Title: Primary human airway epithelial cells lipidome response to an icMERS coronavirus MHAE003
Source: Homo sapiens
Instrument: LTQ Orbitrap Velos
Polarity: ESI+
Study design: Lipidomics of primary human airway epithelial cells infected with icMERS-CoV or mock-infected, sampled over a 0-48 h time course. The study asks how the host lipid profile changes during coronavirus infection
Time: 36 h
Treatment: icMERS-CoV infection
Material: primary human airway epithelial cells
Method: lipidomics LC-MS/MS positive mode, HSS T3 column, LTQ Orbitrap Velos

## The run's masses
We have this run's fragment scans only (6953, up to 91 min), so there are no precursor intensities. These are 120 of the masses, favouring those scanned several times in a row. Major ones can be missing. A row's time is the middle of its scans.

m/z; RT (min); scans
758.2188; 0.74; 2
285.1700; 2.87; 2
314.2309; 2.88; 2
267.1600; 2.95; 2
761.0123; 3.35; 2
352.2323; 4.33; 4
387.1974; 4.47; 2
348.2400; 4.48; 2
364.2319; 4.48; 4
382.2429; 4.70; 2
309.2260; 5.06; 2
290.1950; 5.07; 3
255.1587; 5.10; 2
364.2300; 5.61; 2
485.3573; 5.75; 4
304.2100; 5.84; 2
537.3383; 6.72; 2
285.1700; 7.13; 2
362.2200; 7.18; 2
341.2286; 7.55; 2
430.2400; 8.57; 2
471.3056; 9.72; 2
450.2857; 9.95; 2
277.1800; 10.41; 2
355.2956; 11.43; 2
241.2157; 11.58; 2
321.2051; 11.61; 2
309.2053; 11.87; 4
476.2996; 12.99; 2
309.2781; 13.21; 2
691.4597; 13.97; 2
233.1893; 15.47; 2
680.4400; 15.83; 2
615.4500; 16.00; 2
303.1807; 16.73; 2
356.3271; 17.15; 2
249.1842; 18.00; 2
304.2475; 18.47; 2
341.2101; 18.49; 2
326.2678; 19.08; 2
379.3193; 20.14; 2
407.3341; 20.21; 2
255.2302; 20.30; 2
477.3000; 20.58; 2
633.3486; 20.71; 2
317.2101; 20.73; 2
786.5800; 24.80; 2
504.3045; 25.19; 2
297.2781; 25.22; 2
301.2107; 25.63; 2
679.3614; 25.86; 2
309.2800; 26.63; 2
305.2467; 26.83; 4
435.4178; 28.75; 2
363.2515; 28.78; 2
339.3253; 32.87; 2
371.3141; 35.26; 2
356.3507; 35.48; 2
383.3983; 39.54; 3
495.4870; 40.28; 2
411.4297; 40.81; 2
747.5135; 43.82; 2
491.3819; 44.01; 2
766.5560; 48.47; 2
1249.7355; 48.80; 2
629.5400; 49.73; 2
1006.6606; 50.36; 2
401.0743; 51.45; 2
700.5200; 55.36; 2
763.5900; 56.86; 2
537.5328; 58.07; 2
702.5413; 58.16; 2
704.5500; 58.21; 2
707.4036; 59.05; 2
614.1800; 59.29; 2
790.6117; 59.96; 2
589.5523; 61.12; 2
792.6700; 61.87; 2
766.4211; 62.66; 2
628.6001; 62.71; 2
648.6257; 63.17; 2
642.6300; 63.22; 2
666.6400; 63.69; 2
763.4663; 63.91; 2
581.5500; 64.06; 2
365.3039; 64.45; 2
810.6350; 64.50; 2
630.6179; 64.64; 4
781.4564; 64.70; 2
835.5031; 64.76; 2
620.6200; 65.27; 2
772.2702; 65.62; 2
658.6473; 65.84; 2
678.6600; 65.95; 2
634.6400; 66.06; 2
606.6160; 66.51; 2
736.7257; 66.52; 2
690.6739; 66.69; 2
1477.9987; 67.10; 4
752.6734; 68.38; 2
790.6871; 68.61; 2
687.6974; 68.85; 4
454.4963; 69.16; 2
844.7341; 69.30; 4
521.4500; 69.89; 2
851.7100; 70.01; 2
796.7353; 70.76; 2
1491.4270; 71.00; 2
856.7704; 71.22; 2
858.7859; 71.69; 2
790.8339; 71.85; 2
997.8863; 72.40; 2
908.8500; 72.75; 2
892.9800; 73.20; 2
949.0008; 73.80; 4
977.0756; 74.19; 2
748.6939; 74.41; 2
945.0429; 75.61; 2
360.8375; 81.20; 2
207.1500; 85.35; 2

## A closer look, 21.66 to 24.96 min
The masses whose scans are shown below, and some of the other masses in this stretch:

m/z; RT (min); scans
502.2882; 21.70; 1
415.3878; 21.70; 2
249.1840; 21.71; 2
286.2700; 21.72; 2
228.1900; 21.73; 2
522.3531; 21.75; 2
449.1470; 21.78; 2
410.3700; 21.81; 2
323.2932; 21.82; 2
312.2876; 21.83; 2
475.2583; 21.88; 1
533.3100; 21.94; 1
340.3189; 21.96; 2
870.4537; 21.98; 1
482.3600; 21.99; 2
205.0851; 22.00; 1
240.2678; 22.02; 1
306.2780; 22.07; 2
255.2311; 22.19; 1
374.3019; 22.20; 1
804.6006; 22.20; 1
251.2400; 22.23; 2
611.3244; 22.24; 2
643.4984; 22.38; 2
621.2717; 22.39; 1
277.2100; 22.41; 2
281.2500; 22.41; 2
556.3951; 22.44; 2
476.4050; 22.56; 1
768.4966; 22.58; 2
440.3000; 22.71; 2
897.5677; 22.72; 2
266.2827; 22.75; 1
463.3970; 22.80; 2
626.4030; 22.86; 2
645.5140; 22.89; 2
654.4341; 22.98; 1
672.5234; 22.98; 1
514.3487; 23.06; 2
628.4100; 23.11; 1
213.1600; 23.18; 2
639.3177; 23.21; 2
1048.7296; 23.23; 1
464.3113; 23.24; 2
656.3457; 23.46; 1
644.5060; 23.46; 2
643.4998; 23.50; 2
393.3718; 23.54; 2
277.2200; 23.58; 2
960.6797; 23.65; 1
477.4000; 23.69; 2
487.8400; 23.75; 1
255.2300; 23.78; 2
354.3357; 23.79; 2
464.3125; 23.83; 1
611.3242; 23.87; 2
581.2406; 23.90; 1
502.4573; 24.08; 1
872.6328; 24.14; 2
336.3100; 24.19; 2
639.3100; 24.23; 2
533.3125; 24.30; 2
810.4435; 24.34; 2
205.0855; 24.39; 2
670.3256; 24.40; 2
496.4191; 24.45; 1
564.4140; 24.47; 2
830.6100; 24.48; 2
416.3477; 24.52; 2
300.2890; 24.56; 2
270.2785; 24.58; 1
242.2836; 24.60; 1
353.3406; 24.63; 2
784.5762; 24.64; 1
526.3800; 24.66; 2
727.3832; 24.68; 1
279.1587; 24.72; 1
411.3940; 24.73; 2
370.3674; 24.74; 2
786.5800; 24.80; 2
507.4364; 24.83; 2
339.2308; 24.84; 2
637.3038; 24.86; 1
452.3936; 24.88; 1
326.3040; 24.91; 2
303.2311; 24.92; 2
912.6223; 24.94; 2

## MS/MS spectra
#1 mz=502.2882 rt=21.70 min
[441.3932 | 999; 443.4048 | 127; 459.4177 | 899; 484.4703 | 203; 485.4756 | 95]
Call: Composition C23H46NNaO7P+; not identified further. This scan alone may not settle the call. Some main peaks are unassigned, so the spectrum may be mixed.

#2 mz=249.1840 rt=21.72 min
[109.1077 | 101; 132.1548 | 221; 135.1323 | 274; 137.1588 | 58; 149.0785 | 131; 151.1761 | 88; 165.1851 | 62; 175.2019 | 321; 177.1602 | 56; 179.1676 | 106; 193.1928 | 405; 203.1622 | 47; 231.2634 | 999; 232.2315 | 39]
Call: Composition C16H25O2+; not identified further. This scan alone may not settle the call. Some main peaks are unassigned, so the spectrum may be mixed.

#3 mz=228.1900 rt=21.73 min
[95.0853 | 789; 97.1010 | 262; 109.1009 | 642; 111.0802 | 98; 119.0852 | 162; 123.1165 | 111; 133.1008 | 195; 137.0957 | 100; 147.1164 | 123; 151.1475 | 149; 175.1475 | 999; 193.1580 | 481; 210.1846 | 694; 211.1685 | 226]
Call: No confident match or formula.

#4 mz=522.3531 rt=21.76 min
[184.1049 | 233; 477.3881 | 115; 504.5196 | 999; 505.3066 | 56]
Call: Composition C26H53NO7P+; not identified further. This scan alone may not settle the call. Some main peaks are unassigned, so the spectrum may be mixed.

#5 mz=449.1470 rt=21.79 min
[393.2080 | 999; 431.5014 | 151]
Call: Best ion formula, uncertain: C19H31O8P2+. This scan alone may not settle the call. Some main peaks are unassigned, so the spectrum may be mixed.

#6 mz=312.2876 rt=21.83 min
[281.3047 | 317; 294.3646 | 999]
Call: Best ion formula, uncertain: C19H38NO2+. This scan alone may not settle the call. Some main peaks are unassigned, so the spectrum may be mixed.

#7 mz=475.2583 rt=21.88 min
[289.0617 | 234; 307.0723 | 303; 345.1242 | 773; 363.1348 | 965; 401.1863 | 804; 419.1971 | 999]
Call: Precursor loses C4H8 to 419.1971. Tentative formulas, best first: C27H40O5P+, score 0.52. The first would be C27H39O5P as [M+H]+. Assuming C27H40O5P+: fragment formulas: 419.1971 C23H32O5P+, 401.1863 C23H30O4P+, 363.1348 C19H24O5P+, 345.1242 C19H22O4P+, 307.0723 C15H16O5P+, 289.0617 C15H14O4P+.

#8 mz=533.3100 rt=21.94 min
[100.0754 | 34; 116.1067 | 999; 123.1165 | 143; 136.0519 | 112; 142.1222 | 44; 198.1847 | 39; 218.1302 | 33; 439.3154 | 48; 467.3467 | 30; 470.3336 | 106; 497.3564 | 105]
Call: Small ions: 123.1165 C9H15+, 116.1067 C6H14NO+.

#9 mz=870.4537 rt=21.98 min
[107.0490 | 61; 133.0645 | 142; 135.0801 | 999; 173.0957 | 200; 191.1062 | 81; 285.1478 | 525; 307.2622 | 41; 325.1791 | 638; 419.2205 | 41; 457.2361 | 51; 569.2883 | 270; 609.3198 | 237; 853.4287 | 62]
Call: C54H64NO9+; most likely C54H60O9 as [M+NH4]+. No structure assigned. Class: Benzene and substituted derivatives.
Annotated peaks:
107.0490: C7H7O+
133.0645: C9H9O+
135.0801: C9H11O+
173.0957: C12H13O+
191.1062: C12H15O2+
285.1478: C18H21O3+
307.2622: C20H35O2+
325.1791: C21H25O3+
419.2205: C27H31O4+
457.2361: C30H33O4+
569.2883: C36H41O6+
609.3198: C39H45O6+
853.4287: C54H61O9+ (NH3 lost)
Possible structures for C54H60O9 [M+NH4]+ (probability):
0.16 CC1(C)c2ccc(cc2)OCC(O)COc2ccc(cc2)C(C)(C)c2ccc(cc2)OCC(O)COc2ccc(cc2)C(C)(C)c2ccc(cc2)OCC(O)COc2ccc1cc2
0.06 CC(C)(c1ccc(O)cc1)c1ccc(OCC(O)COc2ccc(C(C)(C)c3ccc(OCC(O)COc4ccc(C(C)(C)c5ccc(OCC6CO6)cc5)cc4)cc3)cc2)cc1 (in silico)
0.03 C=C(C)c1ccccc1OCC(O)COc1ccc(C(C)(C)c2ccc(OCC(O)COc3ccc(C(C)(C)c4ccc(OCC(O)COc5ccccc5)cc4)cc3)cc2)cc1 (in silico)
0.75 something else

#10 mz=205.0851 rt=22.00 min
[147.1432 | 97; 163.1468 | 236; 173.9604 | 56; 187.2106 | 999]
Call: Best ion formula, uncertain: C12H13O3+. Some main peaks are unassigned, so the spectrum may be mixed.

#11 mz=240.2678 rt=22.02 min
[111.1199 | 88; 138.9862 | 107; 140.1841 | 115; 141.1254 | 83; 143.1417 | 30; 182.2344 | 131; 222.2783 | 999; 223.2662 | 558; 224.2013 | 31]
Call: Best ion formula, uncertain: C16H34N+. This scan alone may not settle the call. Some main peaks are unassigned, so the spectrum may be mixed.

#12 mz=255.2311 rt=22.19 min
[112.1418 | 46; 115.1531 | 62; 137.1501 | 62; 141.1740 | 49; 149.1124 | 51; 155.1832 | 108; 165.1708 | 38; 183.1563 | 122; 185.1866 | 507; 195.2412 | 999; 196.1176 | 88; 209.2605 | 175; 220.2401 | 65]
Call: Best ion formula, uncertain: C16H31O2+. This scan alone may not settle the call. Some main peaks are unassigned, so the spectrum may be mixed.

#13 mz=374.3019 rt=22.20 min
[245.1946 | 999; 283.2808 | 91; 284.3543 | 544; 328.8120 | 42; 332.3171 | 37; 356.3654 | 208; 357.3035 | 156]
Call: Composition C22H41NNaO2+; not identified further. Another ion of the same compound would help confirm this.

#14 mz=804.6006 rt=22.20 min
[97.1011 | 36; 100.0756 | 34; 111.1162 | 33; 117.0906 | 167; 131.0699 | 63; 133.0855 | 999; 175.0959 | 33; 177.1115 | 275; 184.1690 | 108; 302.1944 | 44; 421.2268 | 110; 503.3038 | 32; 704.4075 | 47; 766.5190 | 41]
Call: C40H86NO14+; most likely C40H82O14 as [M+NH4]+. No structure assigned.
Annotated peaks:
117.0906: C6H13O2+
131.0699: C6H11O3+
133.0855: C6H13O3+
177.1115: C8H17O4+
184.1690: C11H22NO+
302.1944: C15H28NO5+
Possible structures for C40H82O14 [M+NH4]+ (probability):
0.51 CCCCCCCCCCCCCCOCCOCCOCCOCCOCCOCCOCCOCCOCCOCCOCCOCCOCCO
0.49 something else

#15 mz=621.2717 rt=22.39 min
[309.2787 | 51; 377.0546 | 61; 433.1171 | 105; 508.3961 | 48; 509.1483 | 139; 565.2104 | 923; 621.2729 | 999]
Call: Precursor loses C4H8 to 565.2104. Tentative formulas, best first: C32H47O8P2+, score 0.09.

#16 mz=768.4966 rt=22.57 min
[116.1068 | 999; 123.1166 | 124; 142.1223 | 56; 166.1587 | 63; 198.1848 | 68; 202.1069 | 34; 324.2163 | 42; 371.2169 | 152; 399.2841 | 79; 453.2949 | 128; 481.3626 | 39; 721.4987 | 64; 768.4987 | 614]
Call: Small ions: 166.1587 C11H20N+, 142.1223 C8H16NO+, 123.1166 C9H15+, 116.1068 C6H14NO+.

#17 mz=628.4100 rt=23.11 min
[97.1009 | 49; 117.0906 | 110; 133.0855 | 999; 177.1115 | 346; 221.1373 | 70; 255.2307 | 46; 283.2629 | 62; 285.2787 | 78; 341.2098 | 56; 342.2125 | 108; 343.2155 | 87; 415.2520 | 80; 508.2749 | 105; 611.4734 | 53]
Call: Small ions: 133.0855 C6H13O3+, 117.0906 C6H13O2+. Possible markers: 133.0855 (polyethylene glycol unit).

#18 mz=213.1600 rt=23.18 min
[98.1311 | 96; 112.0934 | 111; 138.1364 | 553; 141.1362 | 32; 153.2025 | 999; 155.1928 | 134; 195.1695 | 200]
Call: Composition C11H21N2O2+; not identified further. This scan alone may not settle the call. Some main peaks are unassigned, so the spectrum may be mixed.

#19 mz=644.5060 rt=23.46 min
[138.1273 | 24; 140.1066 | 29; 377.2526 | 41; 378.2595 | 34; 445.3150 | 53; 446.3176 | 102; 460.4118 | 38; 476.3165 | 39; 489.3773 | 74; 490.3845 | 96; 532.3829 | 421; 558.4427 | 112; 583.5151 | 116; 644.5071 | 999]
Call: Tentative formulas, best first: C36H70NO8+, score 0.74. The first would be C36H69NO8 as [M+H]+. Assuming C36H70NO8+: fragments: 532.3829 C28H54NO8+, 489.3773 C27H53O7+, 445.3150 C24H45O7+, 377.2526 C19H37O7+, 140.1066 C8H14NO+, 138.1273 C9H16N+.

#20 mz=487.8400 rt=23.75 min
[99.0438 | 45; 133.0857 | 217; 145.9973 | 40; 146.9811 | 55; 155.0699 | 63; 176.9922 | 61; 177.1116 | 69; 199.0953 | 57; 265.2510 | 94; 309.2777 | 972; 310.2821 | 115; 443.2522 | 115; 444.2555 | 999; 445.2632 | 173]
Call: Small ions: 155.0699 C8H11O3+, 133.0857 C6H13O3+. Possible markers: 133.0857 (polyethylene glycol unit).

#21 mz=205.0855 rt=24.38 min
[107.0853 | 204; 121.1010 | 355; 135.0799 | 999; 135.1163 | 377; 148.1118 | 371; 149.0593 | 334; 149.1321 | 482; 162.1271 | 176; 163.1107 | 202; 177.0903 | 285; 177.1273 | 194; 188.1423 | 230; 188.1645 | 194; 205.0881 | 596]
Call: Composition C12H13O3+; not identified further.

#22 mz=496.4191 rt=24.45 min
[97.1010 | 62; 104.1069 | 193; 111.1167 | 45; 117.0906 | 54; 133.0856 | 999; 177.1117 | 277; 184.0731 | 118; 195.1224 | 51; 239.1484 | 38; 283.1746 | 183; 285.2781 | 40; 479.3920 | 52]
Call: Tentatively 3,6,9,12,15,18-Hexaoxadotriacontan-1-ol, CCCCCCCCCCCCCCOCCOCCOCCOCCOCCOCCO or a related isomer (C26H54O7, [M+NH4]+). Class: Organooxygen compounds.
Annotated peaks:
97.1010: C7H13+
111.1167: C8H15+
117.0906: C6H13O2+
195.1224: C8H19O5+
283.1746: C12H27O7+
479.3920: C26H55O7+ (NH3 lost)
Possible structures for C26H54O7 [M+NH4]+ (probability):
0.41 3,6,9,12,15,18-Hexaoxadotriacontan-1-ol, CCCCCCCCCCCCCCOCCOCCOCCOCCOCCOCCO
0.07 CCCCCCCCCCCCC(C)OCCOCCOCCOCCOCCOCCO (in silico)
0.52 something else

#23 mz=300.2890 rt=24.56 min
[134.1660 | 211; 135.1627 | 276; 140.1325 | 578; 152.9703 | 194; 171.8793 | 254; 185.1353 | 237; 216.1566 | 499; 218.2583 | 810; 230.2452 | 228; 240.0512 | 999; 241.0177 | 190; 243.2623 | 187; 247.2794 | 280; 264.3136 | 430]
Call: Composition C18H38NO2+; not identified further. Some main peaks are unassigned, so the spectrum may be mixed.

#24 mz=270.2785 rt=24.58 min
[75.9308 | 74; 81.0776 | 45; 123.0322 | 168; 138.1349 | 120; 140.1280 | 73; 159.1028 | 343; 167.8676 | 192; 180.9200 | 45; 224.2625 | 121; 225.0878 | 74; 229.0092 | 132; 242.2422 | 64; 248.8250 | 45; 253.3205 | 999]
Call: Best ion formula, uncertain: C17H36NO+. This scan alone may not settle the call. Some main peaks are unassigned, so the spectrum may be mixed.

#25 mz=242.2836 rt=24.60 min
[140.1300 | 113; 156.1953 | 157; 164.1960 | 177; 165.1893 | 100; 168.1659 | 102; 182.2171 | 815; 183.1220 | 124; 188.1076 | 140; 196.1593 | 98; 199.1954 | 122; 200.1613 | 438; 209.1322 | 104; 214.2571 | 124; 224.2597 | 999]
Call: Composition C16H36N+; not identified further. Some main peaks are unassigned, so the spectrum may be mixed.

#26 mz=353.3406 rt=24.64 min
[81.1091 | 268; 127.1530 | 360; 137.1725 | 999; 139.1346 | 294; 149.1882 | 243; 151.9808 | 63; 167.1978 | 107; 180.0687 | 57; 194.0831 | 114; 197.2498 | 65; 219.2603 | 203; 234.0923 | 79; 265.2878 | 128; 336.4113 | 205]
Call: Composition C23H45O2+; not identified further. This scan alone may not settle the call. Some main peaks are unassigned, so the spectrum may be mixed.

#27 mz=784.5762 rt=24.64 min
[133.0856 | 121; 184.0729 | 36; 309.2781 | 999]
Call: C40H82NO13+; most likely C40H78O13 as [M+NH4]+. No structure assigned.
Annotated peaks:
133.0856: C6H13O3+
309.2781: C20H37O2+
Possible structures for C40H78O13 [M+NH4]+ (probability):
0.18 CCCCCCCCC=CCCCCCCCC(=O)OCCOCCOCCOCCOCCOCCOCCOCCOCCOCCOCCO (in silico)
0.82 something else

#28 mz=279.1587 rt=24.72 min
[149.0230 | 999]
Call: Tentatively Dibutyl phthalate, CCCCOC(=O)c1ccccc1C(=O)OCCCC or a related isomer (C16H22O4, [M+H]+). Class: Benzene and substituted derivatives.
Annotated peaks:
149.0230: C8H5O3+

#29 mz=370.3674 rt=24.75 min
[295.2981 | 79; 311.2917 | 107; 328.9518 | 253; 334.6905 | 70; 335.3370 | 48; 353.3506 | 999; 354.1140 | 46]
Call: Best ion formula, uncertain: C23H48NO2+. This scan alone may not settle the call. Some main peaks are unassigned, so the spectrum may be mixed.

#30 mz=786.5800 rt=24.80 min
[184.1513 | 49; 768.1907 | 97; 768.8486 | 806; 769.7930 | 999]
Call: Best ion formula, uncertain: C40H82NO13+. What was isolated is the M+2 isotope of that ion.

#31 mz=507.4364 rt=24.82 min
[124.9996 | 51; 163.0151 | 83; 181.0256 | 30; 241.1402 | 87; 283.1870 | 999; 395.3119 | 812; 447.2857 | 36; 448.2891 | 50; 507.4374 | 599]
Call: Tentative formulas, best first: C30H60NaO4+, score 0.22.

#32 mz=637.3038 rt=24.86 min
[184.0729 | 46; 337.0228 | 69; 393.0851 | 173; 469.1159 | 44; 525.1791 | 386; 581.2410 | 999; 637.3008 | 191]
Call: Precursor loses C4H8 to 581.2410. Tentative formulas, best first: C29H49O15+, score 0.87. The first would be C29H48O15 as [M+H]+. Assuming C29H49O15+: fragments: 581.2410 C25H41O15+, 525.1791 C21H33O15+, 469.1159 C17H25O15+, 393.0851 C11H21O15+.

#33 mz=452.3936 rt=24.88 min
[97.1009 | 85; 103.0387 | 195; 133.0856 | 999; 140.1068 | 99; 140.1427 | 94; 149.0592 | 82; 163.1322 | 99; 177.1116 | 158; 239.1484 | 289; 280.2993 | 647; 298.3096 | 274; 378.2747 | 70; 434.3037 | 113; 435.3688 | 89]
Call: Tentatively CCCCCCCCCCCCCCOCCOCCOCCOCCOCCO or a related isomer (C24H50O6, [M+NH4]+). Class: Organooxygen compounds.
Annotated peaks:
97.1009: C7H13+
103.0387: C4H7O3+
163.1322: C8H19O3+
239.1484: C10H23O6+
435.3688: C24H51O6+ (NH3 lost)

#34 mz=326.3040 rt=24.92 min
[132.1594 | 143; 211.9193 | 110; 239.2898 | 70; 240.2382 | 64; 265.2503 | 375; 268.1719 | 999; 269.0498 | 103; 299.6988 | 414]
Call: Composition C20H40NO2+; not identified further. Some main peaks are unassigned, so the spectrum may be mixed.

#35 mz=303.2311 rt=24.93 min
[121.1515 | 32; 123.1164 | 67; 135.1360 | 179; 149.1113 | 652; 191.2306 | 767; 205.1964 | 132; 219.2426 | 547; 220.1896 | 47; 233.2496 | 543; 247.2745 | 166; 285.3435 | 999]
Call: Composition C20H31O2+; not identified further. This scan alone may not settle the call. Some main peaks are unassigned, so the spectrum may be mixed.

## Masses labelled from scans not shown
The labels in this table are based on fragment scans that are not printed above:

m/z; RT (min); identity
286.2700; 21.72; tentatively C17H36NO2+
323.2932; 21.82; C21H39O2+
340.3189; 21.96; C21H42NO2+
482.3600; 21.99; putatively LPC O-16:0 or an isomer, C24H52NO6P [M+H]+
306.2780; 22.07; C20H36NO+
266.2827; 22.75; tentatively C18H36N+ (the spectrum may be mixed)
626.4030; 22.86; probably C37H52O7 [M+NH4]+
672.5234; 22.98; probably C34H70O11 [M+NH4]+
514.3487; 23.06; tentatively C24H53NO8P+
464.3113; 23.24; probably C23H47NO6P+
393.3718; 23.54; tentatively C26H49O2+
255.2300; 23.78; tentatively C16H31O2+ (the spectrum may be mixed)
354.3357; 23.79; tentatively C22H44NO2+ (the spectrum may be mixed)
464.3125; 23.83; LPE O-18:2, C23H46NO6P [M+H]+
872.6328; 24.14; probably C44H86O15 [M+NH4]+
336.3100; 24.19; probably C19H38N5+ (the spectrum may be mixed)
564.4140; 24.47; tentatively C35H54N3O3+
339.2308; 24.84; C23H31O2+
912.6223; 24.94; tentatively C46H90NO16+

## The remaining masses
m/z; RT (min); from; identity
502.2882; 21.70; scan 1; probably C23H46NNaO7P+ (the spectrum may be mixed)
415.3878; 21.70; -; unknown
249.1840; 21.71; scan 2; probably C16H25O2+ (the spectrum may be mixed)
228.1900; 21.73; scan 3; unknown
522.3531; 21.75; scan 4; probably C26H53NO7P+ (the spectrum may be mixed)
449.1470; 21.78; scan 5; tentatively C19H31O8P2+ (the spectrum may be mixed)
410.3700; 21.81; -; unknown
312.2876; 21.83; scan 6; tentatively C19H38NO2+ (the spectrum may be mixed)
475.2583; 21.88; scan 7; unknown
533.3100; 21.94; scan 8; unknown
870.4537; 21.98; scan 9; probably C54H60O9 [M+NH4]+
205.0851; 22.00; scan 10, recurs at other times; tentatively C12H13O3+ (the spectrum may be mixed) (perhaps background, or a peak's tail)
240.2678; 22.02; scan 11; tentatively C16H34N+ (the spectrum may be mixed)
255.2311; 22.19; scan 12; tentatively C16H31O2+ (the spectrum may be mixed)
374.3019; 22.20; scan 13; probably C22H41NNaO2+
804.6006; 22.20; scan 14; probably C40H82O14 [M+NH4]+
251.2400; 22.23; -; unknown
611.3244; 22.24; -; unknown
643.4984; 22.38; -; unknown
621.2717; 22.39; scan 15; unknown
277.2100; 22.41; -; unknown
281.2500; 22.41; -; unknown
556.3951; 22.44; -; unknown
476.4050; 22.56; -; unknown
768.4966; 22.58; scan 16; unknown
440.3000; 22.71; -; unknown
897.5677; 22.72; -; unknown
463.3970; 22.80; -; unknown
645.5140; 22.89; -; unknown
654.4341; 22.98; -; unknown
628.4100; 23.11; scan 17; unknown
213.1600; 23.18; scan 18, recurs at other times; probably C11H21N2O2+ (the spectrum may be mixed) (perhaps background, or a peak's tail)
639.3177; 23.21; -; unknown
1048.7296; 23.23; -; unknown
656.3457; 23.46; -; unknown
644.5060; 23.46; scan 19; unknown
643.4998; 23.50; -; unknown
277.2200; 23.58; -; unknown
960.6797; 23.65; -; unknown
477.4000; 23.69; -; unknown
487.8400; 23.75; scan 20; unknown
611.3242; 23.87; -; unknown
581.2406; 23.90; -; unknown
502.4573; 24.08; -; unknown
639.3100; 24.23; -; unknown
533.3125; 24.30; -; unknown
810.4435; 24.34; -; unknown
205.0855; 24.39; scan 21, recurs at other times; probably C12H13O3+ (perhaps background, or a peak's tail)
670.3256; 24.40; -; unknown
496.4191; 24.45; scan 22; tentatively 3,6,9,12,15,18-Hexaoxadotriacontan-1-ol or an isomer, C26H54O7 [M+NH4]+, usually a lab contaminant
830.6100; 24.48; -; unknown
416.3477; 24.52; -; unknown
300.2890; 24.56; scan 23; probably C18H38NO2+ (the spectrum may be mixed)
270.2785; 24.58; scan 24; tentatively C17H36NO+ (the spectrum may be mixed)
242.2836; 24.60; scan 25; probably C16H36N+ (the spectrum may be mixed)
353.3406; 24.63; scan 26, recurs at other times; probably C23H45O2+ (the spectrum may be mixed) (perhaps background, or a peak's tail)
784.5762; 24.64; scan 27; probably C40H78O13 [M+NH4]+
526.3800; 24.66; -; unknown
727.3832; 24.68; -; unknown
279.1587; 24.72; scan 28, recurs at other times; tentatively Dibutyl phthalate or an isomer, C16H22O4 [M+H]+, usually a lab contaminant (perhaps background, or a peak's tail)
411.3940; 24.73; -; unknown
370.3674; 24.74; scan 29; tentatively C23H48NO2+ (the spectrum may be mixed)
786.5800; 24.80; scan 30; perhaps an isotope peak of C40H82NO13+
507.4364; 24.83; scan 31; unknown
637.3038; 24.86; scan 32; unknown
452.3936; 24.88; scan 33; tentatively CCCCCCCCCCCCCCOCCOCCOCCOCCOCCO or an isomer, C24H50O6 [M+NH4]+, usually a lab contaminant
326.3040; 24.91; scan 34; probably C20H40NO2+ (the spectrum may be mixed)
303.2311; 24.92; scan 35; probably C20H31O2+ (the spectrum may be mixed)